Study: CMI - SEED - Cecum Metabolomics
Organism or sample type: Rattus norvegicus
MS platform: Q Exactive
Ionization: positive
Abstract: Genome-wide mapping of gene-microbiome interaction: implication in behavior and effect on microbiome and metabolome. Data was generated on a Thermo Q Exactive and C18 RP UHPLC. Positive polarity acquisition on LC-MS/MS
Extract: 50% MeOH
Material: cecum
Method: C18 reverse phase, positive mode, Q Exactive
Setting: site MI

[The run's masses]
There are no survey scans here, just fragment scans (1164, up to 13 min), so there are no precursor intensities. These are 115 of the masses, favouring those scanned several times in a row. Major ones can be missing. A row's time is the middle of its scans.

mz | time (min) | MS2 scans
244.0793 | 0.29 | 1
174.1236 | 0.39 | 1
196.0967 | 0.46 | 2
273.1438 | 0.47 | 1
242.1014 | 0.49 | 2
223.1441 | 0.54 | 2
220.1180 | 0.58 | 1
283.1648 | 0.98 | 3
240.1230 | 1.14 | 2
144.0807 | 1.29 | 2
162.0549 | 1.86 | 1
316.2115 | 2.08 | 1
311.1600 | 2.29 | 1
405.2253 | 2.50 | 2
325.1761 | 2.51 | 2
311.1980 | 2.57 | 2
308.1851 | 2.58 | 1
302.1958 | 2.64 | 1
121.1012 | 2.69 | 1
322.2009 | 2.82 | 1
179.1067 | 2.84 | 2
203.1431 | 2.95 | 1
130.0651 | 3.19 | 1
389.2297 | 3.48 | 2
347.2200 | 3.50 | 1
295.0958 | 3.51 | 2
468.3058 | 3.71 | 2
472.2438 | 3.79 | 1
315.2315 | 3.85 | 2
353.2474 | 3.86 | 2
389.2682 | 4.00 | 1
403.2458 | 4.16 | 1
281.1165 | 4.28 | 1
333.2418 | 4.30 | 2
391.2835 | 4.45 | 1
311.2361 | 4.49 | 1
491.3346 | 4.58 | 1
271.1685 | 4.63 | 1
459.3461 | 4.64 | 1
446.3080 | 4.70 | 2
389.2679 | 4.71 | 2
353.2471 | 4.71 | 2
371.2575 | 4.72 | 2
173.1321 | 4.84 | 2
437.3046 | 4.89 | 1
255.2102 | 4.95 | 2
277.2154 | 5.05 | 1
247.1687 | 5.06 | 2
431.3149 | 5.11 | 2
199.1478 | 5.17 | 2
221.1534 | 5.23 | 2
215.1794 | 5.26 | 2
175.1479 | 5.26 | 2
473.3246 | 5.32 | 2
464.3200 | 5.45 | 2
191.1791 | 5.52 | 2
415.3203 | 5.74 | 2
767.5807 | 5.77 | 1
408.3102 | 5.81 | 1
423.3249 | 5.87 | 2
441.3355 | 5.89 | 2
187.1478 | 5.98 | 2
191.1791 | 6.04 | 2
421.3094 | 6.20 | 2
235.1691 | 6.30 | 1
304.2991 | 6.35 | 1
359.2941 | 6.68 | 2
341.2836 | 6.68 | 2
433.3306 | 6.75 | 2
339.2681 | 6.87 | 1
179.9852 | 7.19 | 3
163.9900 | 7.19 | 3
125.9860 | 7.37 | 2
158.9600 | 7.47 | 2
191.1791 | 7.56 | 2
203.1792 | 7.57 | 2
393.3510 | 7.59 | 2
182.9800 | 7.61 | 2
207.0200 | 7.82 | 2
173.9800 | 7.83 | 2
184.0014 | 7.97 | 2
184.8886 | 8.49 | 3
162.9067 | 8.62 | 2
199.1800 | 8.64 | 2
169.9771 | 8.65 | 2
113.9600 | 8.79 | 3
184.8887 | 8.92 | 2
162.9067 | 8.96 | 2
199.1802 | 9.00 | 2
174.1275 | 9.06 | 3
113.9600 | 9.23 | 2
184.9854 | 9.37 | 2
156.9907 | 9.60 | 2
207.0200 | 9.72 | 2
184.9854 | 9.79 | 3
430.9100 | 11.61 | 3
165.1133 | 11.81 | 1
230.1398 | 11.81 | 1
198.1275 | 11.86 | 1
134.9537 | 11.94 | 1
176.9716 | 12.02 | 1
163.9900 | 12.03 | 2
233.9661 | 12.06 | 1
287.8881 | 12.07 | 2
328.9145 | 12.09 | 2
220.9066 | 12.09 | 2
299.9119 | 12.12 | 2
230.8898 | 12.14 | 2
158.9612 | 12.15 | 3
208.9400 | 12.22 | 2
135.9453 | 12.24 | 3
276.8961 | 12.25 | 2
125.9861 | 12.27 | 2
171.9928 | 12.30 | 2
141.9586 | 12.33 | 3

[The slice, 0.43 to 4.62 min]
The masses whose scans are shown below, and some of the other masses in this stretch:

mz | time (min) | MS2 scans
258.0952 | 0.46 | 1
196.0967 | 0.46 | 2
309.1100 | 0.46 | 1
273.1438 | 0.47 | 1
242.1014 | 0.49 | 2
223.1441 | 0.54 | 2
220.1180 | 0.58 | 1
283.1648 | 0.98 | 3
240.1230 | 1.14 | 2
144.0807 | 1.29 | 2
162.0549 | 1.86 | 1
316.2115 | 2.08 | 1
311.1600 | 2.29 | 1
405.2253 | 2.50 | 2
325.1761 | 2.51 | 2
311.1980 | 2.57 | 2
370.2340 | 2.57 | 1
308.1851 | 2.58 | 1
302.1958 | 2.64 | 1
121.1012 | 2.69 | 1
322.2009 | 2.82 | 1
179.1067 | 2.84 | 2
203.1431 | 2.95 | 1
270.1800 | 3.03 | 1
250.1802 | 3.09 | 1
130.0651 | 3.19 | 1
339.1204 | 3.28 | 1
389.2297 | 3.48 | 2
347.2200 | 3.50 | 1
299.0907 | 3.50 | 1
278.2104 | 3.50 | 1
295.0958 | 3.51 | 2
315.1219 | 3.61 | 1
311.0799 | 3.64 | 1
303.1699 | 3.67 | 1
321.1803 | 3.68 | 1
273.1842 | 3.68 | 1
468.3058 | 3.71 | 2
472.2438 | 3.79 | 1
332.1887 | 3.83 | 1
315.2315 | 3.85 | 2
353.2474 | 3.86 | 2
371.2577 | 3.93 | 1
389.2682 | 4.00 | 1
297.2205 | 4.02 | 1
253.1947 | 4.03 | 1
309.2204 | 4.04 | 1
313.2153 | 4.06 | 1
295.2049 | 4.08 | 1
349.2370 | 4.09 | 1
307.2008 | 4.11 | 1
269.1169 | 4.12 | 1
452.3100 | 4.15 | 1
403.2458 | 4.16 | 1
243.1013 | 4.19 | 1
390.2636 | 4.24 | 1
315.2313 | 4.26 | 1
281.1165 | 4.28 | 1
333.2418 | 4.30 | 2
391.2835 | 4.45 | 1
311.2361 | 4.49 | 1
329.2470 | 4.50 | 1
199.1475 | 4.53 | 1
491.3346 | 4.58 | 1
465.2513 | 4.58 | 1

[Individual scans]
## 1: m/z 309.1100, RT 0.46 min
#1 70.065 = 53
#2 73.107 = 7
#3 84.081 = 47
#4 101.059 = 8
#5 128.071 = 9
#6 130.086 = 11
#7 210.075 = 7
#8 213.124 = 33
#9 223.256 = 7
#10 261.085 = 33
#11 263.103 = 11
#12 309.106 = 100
By mass alone: 130.086 C6H12NO2+, 128.071 C6H10NO2+, 101.059 C5H9O2+, 84.081 C5H10N+, 70.065 C4H8N+. No formula scored well. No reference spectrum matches.

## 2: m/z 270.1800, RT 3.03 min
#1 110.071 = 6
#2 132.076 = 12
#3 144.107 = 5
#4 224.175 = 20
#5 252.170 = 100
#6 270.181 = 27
Precursor loses H2O to 252.170, CH2O2 to 224.175. Candidate ion formulas, none certain: C13H24N3O3+ 0.82. Top candidate: [M+H]+ of C13H23N3O3. If C13H24N3O3+: fragment formulas: 252.170 C13H22N3O2+, 224.175 C12H22N3O+, 132.076 C4H10N3O2+, 110.071 C5H8N3+. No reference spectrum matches.

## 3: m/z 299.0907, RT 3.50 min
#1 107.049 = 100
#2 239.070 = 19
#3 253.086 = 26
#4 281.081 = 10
Ion formula C17H15O5+; adduct and structure open.
Peaks: m/z 107.049 C7H7O+; m/z 239.070 C15H11O3+; m/z 253.086 C16H13O3+; m/z 281.081 C17H13O4+

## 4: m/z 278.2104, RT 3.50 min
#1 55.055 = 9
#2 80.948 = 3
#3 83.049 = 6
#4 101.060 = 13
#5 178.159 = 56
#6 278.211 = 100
Ion formula C17H28NO2+; adduct and structure open.
Peaks: m/z 55.055 C4H7+; m/z 83.049 C5H7O+; m/z 101.060 C5H9O2+; m/z 178.159 C12H20N+; m/z 278.211 C17H28NO2+ (precursor)

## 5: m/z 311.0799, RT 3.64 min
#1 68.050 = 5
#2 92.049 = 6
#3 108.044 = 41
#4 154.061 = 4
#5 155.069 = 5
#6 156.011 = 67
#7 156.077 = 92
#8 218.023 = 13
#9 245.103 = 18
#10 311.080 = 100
Level 2: Sulfadimethoxine | C12H14N4O4S | [M+H]+ | c1(NS(=O)(=O)c2ccc(N)cc2)cc(OC)nc(OC)n1 Could also be Sulfadoxine (COc1ncnc(NS(=O)(=O)c2ccc(N)cc2)c1OC).
Peaks: m/z 92.049 C6H6N+; m/z 108.044 C6H6NO+; m/z 154.061 C6H8N3O2+; m/z 156.011 C6H6NO2S+; m/z 156.077 C6H10N3O2+; m/z 218.023 C6H8N3O4S+; m/z 245.103 C12H13N4O2+; m/z 311.080 C12H15N4O4S+ (precursor)

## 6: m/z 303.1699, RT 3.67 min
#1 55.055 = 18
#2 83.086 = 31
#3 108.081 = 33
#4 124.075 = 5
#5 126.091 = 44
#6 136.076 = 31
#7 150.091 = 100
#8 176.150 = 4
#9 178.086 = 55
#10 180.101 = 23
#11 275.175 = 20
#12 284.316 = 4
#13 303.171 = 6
Ion formula C17H23N2O3+; adduct and structure open.
Peaks: m/z 55.055 C4H7+; m/z 83.086 C6H11+; m/z 108.081 C7H10N+; m/z 124.075 C7H10NO+; m/z 126.091 C7H12NO+; m/z 136.076 C8H10NO+; m/z 150.091 C9H12NO+; m/z 178.086 C10H12NO2+; m/z 180.101 C10H14NO2+; m/z 275.175 C16H23N2O2+; m/z 303.171 C17H23N2O3+ (precursor)

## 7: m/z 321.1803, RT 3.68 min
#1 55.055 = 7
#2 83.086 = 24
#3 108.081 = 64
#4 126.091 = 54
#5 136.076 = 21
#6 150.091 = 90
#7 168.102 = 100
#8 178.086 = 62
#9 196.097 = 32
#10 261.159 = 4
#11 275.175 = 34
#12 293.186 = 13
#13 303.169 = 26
Likely formula C17H24N2O4 ([M+H]+, ion C17H25N2O4+).
Peaks: m/z 55.055 C4H7+; m/z 83.086 C6H11+; m/z 108.081 C7H10N+; m/z 126.091 C7H12NO+; m/z 136.076 C8H10NO+; m/z 150.091 C9H12NO+; m/z 168.102 C9H14NO2+; m/z 178.086 C10H12NO2+; m/z 196.097 C10H14NO3+; m/z 261.159 C15H21N2O2+; m/z 275.175 C16H23N2O2+; m/z 293.186 C16H25N2O3+

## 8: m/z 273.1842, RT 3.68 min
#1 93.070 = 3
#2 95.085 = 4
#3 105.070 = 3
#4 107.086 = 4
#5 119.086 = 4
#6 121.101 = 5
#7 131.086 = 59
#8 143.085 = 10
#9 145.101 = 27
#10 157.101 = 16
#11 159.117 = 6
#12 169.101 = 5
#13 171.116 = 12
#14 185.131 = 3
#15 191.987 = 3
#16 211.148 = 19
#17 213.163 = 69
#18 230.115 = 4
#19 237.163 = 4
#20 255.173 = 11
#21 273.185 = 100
Ion formula C18H25O2+; adduct and structure open.
Peaks: m/z 93.070 C7H9+; m/z 95.085 C7H11+; m/z 105.070 C8H9+; m/z 107.086 C8H11+; m/z 119.086 C9H11+; m/z 121.101 C9H13+; m/z 131.086 C10H11+; m/z 143.085 C11H11+; m/z 145.101 C11H13+; m/z 157.101 C12H13+; m/z 159.117 C12H15+; m/z 169.101 C13H13+; m/z 171.116 C13H15+; m/z 211.148 C16H19+; m/z 213.163 C16H21+; m/z 237.163 C18H21+; m/z 273.185 C18H25O2+ (precursor)

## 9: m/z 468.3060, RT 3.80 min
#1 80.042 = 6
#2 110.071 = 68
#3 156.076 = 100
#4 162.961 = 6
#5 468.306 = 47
Ion formula C24H42N3O6+; adduct and structure open.
Peaks: m/z 110.071 C5H8N3+; m/z 156.076 C6H10N3O2+; m/z 468.306 C24H42N3O6+ (precursor)

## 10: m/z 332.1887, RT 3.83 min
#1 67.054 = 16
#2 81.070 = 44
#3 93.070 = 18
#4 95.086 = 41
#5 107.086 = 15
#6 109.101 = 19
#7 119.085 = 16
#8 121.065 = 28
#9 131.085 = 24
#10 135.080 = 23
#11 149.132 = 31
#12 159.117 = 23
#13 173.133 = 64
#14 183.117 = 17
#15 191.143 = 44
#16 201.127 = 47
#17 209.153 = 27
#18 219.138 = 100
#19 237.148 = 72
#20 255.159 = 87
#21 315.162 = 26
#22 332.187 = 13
Ion formula C16H30NO4S+; adduct and structure open.
Peaks: m/z 67.054 C5H7+; m/z 81.070 C6H9+; m/z 93.070 C7H9+; m/z 95.086 C7H11+; m/z 107.086 C8H11+; m/z 109.101 C8H13+; m/z 119.085 C9H11+; m/z 121.065 C8H9O+; m/z 131.085 C10H11+; m/z 135.080 C9H11O+; m/z 149.132 C11H17+; m/z 159.117 C12H15+; m/z 173.133 C13H17+; m/z 183.117 C14H15+; m/z 191.143 C13H19O+; m/z 201.127 C14H17O+; m/z 209.153 C13H21O2+; m/z 219.138 C14H19O2+; m/z 237.148 C14H21O3+; m/z 255.159 C14H23O4+; m/z 315.162 C16H27O4S+; m/z 332.187 C16H30NO4S+ (precursor)

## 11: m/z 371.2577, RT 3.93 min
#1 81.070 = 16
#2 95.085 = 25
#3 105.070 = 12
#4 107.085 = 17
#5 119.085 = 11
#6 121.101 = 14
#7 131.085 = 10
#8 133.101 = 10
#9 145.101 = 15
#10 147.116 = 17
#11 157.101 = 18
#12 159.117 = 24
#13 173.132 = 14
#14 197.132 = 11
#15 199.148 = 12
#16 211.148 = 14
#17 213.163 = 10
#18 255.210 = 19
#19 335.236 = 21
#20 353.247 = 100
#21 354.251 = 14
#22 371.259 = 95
Ion formula C24H35O3+; adduct and structure open.
Peaks: m/z 81.070 C6H9+; m/z 95.085 C7H11+; m/z 105.070 C8H9+; m/z 107.085 C8H11+; m/z 119.085 C9H11+; m/z 121.101 C9H13+; m/z 131.085 C10H11+; m/z 133.101 C10H13+; m/z 145.101 C11H13+; m/z 147.116 C11H15+; m/z 157.101 C12H13+; m/z 159.117 C12H15+; m/z 173.132 C13H17+; m/z 197.132 C15H17+; m/z 199.148 C15H19+; m/z 211.148 C16H19+; m/z 213.163 C16H21+; m/z 255.210 C19H27+; m/z 335.236 C24H31O+; m/z 353.247 C24H33O2+; m/z 371.259 C24H35O3+ (precursor)

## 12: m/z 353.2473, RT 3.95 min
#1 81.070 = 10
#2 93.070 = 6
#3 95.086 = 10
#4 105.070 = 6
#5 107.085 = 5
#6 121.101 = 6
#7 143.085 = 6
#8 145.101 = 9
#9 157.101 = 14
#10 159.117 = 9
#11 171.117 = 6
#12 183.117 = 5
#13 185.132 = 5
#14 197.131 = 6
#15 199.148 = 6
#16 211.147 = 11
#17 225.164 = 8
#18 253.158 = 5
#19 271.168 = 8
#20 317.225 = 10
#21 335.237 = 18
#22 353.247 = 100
Ion formula C24H33O2+; adduct and structure open.
Peaks: m/z 81.070 C6H9+; m/z 93.070 C7H9+; m/z 95.086 C7H11+; m/z 105.070 C8H9+; m/z 107.085 C8H11+; m/z 121.101 C9H13+; m/z 143.085 C11H11+; m/z 145.101 C11H13+; m/z 157.101 C12H13+; m/z 159.117 C12H15+; m/z 171.117 C13H15+; m/z 183.117 C14H15+; m/z 185.132 C14H17+; m/z 199.148 C15H19+; m/z 211.147 C16H19+; m/z 225.164 C17H21+; m/z 253.158 C18H21O+; m/z 271.168 C18H23O2+; m/z 317.225 C24H29+; m/z 335.237 C24H31O+; m/z 353.247 C24H33O2+ (precursor)

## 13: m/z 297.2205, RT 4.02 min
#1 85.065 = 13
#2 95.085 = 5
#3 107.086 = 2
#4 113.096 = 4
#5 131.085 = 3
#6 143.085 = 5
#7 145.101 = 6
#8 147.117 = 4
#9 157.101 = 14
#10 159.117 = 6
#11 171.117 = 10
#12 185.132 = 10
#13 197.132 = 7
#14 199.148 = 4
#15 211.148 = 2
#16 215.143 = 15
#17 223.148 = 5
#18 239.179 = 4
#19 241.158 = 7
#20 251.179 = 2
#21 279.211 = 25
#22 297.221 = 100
Ion formula C21H29O+; adduct and structure open.
Peaks: m/z 85.065 C5H9O+; m/z 95.085 C7H11+; m/z 107.086 C8H11+; m/z 113.096 C7H13O+; m/z 131.085 C10H11+; m/z 143.085 C11H11+; m/z 145.101 C11H13+; m/z 147.117 C11H15+; m/z 157.101 C12H13+; m/z 159.117 C12H15+; m/z 171.117 C13H15+; m/z 185.132 C14H17+; m/z 197.132 C15H17+; m/z 199.148 C15H19+; m/z 211.148 C16H19+; m/z 215.143 C15H19O+; m/z 223.148 C17H19+; m/z 239.179 C18H23+; m/z 241.158 C17H21O+; m/z 251.179 C19H23+; m/z 279.211 C21H27+; m/z 297.221 C21H29O+ (precursor)

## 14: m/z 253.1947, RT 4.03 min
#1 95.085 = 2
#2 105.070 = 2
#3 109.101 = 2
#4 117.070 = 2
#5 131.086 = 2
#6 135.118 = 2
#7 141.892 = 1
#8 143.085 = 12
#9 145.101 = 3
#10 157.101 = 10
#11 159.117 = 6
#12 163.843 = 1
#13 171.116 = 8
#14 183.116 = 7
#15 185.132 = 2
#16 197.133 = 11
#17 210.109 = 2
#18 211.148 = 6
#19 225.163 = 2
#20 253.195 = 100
Ion formula C19H25+; adduct and structure open.
Peaks: m/z 95.085 C7H11+; m/z 105.070 C8H9+; m/z 109.101 C8H13+; m/z 117.070 C9H9+; m/z 131.086 C10H11+; m/z 135.118 C10H15+; m/z 143.085 C11H11+; m/z 145.101 C11H13+; m/z 157.101 C12H13+; m/z 159.117 C12H15+; m/z 171.116 C13H15+; m/z 183.116 C14H15+; m/z 185.132 C14H17+; m/z 197.133 C15H17+; m/z 211.148 C16H19+; m/z 225.163 C17H21+; m/z 253.195 C19H25+ (precursor)

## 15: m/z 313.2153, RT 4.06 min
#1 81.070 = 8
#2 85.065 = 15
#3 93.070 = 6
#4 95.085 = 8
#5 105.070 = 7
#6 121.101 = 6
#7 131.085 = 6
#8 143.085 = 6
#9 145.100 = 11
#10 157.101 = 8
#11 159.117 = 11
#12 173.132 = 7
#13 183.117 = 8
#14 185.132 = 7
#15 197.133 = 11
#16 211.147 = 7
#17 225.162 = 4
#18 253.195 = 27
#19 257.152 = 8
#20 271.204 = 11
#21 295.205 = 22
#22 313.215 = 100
Ion formula C21H29O2+; adduct and structure open.
Peaks: m/z 81.070 C6H9+; m/z 85.065 C5H9O+; m/z 93.070 C7H9+; m/z 95.085 C7H11+; m/z 105.070 C8H9+; m/z 121.101 C9H13+; m/z 131.085 C10H11+; m/z 143.085 C11H11+; m/z 145.100 C11H13+; m/z 157.101 C12H13+; m/z 159.117 C12H15+; m/z 173.132 C13H17+; m/z 183.117 C14H15+; m/z 185.132 C14H17+; m/z 197.133 C15H17+; m/z 211.147 C16H19+; m/z 253.195 C19H25+; m/z 295.205 C21H27O+; m/z 313.215 C21H29O2+ (precursor)

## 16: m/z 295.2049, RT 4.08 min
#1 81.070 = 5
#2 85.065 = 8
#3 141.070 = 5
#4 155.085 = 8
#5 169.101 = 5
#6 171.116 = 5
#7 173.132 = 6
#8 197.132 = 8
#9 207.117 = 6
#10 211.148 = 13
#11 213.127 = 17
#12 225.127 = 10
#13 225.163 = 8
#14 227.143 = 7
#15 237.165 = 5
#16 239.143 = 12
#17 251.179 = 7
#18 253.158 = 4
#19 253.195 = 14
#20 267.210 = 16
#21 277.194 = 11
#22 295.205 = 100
Ion formula C21H27O+; adduct and structure open.
Peaks: m/z 81.070 C6H9+; m/z 85.065 C5H9O+; m/z 141.070 C11H9+; m/z 155.085 C12H11+; m/z 169.101 C13H13+; m/z 171.116 C13H15+; m/z 173.132 C13H17+; m/z 197.132 C15H17+; m/z 207.117 C16H15+; m/z 211.148 C16H19+; m/z 213.127 C15H17O+; m/z 225.127 C16H17O+; m/z 225.163 C17H21+; m/z 227.143 C16H19O+; m/z 237.165 C18H21+; m/z 239.143 C17H19O+; m/z 251.179 C19H23+; m/z 253.158 C18H21O+; m/z 253.195 C19H25+; m/z 267.210 C20H27+; m/z 295.205 C21H27O+ (precursor)

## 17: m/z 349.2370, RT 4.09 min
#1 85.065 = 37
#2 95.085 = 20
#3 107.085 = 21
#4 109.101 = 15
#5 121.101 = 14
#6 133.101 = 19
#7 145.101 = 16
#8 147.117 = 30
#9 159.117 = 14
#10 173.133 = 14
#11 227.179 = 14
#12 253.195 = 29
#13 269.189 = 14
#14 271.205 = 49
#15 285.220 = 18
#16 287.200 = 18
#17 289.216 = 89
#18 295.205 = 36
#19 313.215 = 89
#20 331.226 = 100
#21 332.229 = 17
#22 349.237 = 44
Likely formula C21H32O4 ([M+H]+, ion C21H33O4+).
Candidates for C21H32O4 [M+H]+, with the chance of each: CC(=O)C1(O)CCC2C3CCC4CC(O)CCC4(C)C3C(=O)CC21C 0.35; CC(=O)C1CCC2C3CCC4CC(O)C(O)CC4(C)C3C(=O)CC12C 0.09; Alfadolone, CC12CC(=O)C3C(CCC4CC(O)CCC43C)C1CCC2C(=O)CO 0.08; CC(=O)C1CCC2C3CCC4CC(=O)C(O)(O)CC4(C)C3CCC12C 0.04; CC(=O)C1CCC2C3CCC4CC5(O)CCC4(C)C3(O5)C(O)CC12C 0.03; none of these 0.41
Peaks: m/z 85.065 C5H9O+; m/z 95.085 C7H11+; m/z 107.085 C8H11+; m/z 109.101 C8H13+; m/z 121.101 C9H13+; m/z 133.101 C10H13+; m/z 145.101 C11H13+; m/z 147.117 C11H15+; m/z 159.117 C12H15+; m/z 173.133 C13H17+; m/z 227.179 C17H23+; m/z 253.195 C19H25+; m/z 269.189 C19H25O+; m/z 271.205 C19H27O+; m/z 285.220 C20H29O+; m/z 287.200 C19H27O2+; m/z 289.216 C19H29O2+; m/z 295.205 C21H27O+; m/z 313.215 C21H29O2+; m/z 331.226 C21H31O3+; m/z 349.237 C21H33O4+ (precursor)

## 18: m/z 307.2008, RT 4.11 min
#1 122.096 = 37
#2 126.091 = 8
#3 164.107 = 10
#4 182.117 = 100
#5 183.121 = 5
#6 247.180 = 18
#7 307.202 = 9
Tentative composition C17H27N2O3+.
Peaks: m/z 122.096 C8H12N+; m/z 126.091 C7H12NO+; m/z 164.107 C10H14NO+; m/z 182.117 C10H16NO2+; m/z 247.180 C15H23N2O+; m/z 307.202 C17H27N2O3+ (precursor)

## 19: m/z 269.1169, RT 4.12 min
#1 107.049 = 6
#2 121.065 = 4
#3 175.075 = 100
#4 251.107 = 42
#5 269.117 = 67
Ion formula C17H17O3+; adduct and structure open.
Peaks: m/z 107.049 C7H7O+; m/z 121.065 C8H9O+; m/z 175.075 C11H11O2+; m/z 251.107 C17H15O2+; m/z 269.117 C17H17O3+ (precursor)

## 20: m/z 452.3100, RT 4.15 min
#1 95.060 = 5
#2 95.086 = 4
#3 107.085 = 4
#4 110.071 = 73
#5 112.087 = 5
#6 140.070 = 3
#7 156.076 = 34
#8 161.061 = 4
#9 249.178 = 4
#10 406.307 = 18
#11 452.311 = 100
Likely formula C24H41N3O5 ([M+H]+, ion C24H42N3O5+).
Candidates for C24H41N3O5 [M+H]+, with the chance of each: O=C(O)CCCCCCCCCCCCCCCCC(=O)NC(Cc1cnc[nH]1)C(=O)O (in silico) 0.12; O=C(CCCCCCCC1OC1CCCCCCCCO)NC(Cc1cnc[nH]1)C(=O)O (in silico) 0.04; none of these 0.84
Peaks: m/z 95.060 C5H7N2+; m/z 95.086 C7H11+; m/z 107.085 C8H11+; m/z 110.071 C5H8N3+; m/z 112.087 C5H10N3+; m/z 140.070 C7H10NO2+; m/z 156.076 C6H10N3O2+; m/z 406.307 C23H40N3O3+; m/z 452.311 C24H42N3O5+ (precursor)

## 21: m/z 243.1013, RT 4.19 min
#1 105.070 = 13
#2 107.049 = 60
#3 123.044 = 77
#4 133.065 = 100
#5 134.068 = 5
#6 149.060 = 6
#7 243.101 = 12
C15H14O3, seen as [M+H]+. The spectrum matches Equol, Oc1ccc(C2COc3cc(O)ccc3C2)cc1 (MSI level 2).
Peaks: m/z 105.070 C8H9+; m/z 107.049 C7H7O+ hydroxybenzyl; m/z 123.044 C7H7O2+; m/z 133.065 C9H9O+; m/z 149.060 C9H9O2+ (*C1COc2cc(O)ccc2C1); m/z 243.101 C15H15O3+ (precursor)

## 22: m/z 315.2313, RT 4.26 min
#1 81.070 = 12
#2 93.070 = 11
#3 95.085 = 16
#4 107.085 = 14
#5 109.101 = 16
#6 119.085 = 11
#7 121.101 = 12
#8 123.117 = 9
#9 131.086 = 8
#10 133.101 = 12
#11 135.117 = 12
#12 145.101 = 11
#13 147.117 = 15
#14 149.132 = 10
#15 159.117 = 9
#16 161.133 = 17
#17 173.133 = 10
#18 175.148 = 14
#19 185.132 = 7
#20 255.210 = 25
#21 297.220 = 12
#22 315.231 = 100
Ion formula C21H31O2+; adduct and structure open.
Peaks: m/z 81.070 C6H9+; m/z 93.070 C7H9+; m/z 95.085 C7H11+; m/z 107.085 C8H11+; m/z 109.101 C8H13+; m/z 119.085 C9H11+; m/z 121.101 C9H13+; m/z 123.117 C9H15+; m/z 131.086 C10H11+; m/z 133.101 C10H13+; m/z 135.117 C10H15+; m/z 145.101 C11H13+; m/z 147.117 C11H15+; m/z 149.132 C11H17+; m/z 159.117 C12H15+; m/z 161.133 C12H17+; m/z 173.133 C13H17+; m/z 175.148 C13H19+; m/z 185.132 C14H17+; m/z 255.210 C19H27+; m/z 297.220 C21H29O+; m/z 315.231 C21H31O2+ (precursor)

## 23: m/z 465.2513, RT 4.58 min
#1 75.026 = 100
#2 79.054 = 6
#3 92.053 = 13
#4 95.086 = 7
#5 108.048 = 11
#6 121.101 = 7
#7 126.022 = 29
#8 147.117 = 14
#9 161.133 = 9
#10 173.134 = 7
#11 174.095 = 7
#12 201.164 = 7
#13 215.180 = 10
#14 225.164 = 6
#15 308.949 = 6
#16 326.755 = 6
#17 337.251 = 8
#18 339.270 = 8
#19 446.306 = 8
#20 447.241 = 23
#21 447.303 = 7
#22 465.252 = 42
Precursor loses H2O to 447.241. By mass alone: 161.133 C12H17+, 147.117 C11H15+, 121.101 C9H13+, 95.086 C7H11+, 79.054 C6H7+. Candidate ion formulas, none certain: C23H37N4O4S+ 0.10. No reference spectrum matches.

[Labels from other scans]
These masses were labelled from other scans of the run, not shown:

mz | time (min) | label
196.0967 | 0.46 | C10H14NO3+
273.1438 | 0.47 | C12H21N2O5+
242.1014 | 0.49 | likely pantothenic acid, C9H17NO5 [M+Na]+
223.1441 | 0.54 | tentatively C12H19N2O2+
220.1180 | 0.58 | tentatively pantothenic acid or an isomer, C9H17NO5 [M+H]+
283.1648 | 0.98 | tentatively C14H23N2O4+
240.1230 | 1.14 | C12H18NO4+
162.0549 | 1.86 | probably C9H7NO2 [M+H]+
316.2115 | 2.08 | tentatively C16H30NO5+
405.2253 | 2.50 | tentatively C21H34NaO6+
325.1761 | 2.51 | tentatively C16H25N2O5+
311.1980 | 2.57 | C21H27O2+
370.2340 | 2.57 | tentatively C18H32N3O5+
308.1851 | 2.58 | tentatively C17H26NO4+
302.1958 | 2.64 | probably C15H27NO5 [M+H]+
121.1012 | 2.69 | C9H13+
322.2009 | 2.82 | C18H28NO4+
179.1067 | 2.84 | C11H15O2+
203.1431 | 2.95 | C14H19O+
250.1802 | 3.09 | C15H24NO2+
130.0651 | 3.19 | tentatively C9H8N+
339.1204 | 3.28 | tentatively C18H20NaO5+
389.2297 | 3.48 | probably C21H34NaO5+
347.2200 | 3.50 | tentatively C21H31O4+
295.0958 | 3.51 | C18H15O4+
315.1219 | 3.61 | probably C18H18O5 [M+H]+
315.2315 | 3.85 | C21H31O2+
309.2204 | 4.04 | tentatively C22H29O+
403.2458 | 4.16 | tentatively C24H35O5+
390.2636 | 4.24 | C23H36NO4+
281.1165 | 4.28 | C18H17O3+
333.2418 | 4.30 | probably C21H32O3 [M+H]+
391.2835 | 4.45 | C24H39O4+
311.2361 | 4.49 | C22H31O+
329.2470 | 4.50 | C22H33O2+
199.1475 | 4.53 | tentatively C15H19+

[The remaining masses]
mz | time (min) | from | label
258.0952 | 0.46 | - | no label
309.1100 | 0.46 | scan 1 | no label
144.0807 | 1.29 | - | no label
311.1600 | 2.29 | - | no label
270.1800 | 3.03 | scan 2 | no label
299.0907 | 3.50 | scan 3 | C17H15O5+
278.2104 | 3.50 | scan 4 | C17H28NO2+
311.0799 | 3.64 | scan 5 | putatively Sulfadimethoxine or an isomer, C12H14N4O4S [M+H]+, often an added standard
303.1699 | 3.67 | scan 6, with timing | probably [M+H-H2O]+ of the molecule that gives 321.1803 (C17H24N2O4)
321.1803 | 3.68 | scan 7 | probably C17H24N2O4 [M+H]+
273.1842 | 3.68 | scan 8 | C18H25O2+
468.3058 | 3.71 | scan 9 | C24H42N3O6+
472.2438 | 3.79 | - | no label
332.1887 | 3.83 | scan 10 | C16H30NO4S+
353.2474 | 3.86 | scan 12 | C24H33O2+
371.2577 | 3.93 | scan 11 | C24H35O3+
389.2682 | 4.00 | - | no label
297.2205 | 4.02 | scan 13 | C21H29O+
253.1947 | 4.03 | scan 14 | C19H25+
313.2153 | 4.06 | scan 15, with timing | probably [M+H-2H2O]+ of the molecule that gives 349.2370 (C21H32O4)
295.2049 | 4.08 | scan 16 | C21H27O+
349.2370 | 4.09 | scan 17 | probably C21H32O4 [M+H]+
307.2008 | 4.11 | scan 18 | tentatively C17H27N2O3+
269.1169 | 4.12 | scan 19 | C17H17O3+
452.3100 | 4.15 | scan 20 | probably C24H41N3O5 [M+H]+
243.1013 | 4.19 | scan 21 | putatively Equol, C15H14O3 [M+H]+
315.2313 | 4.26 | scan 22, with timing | probably [M+H-H2O]+ of the molecule that gives 333.2418 (C21H32O3)
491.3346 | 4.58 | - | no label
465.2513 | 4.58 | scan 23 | no label

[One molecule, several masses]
- At 3.68 min, 2 masses probably come from one molecule, C17H24N2O4: 321.1803 [M+H]+ and 303.1699 [M+H-H2O]+.
- At 4.09 min, 2 masses probably come from one molecule, C21H32O4: 349.2370 [M+H]+ and 313.2153 [M+H-2H2O]+.
- At 4.30 min, 2 masses probably come from one molecule, C21H32O3: 333.2418 [M+H]+ and 315.2313 [M+H-H2O]+.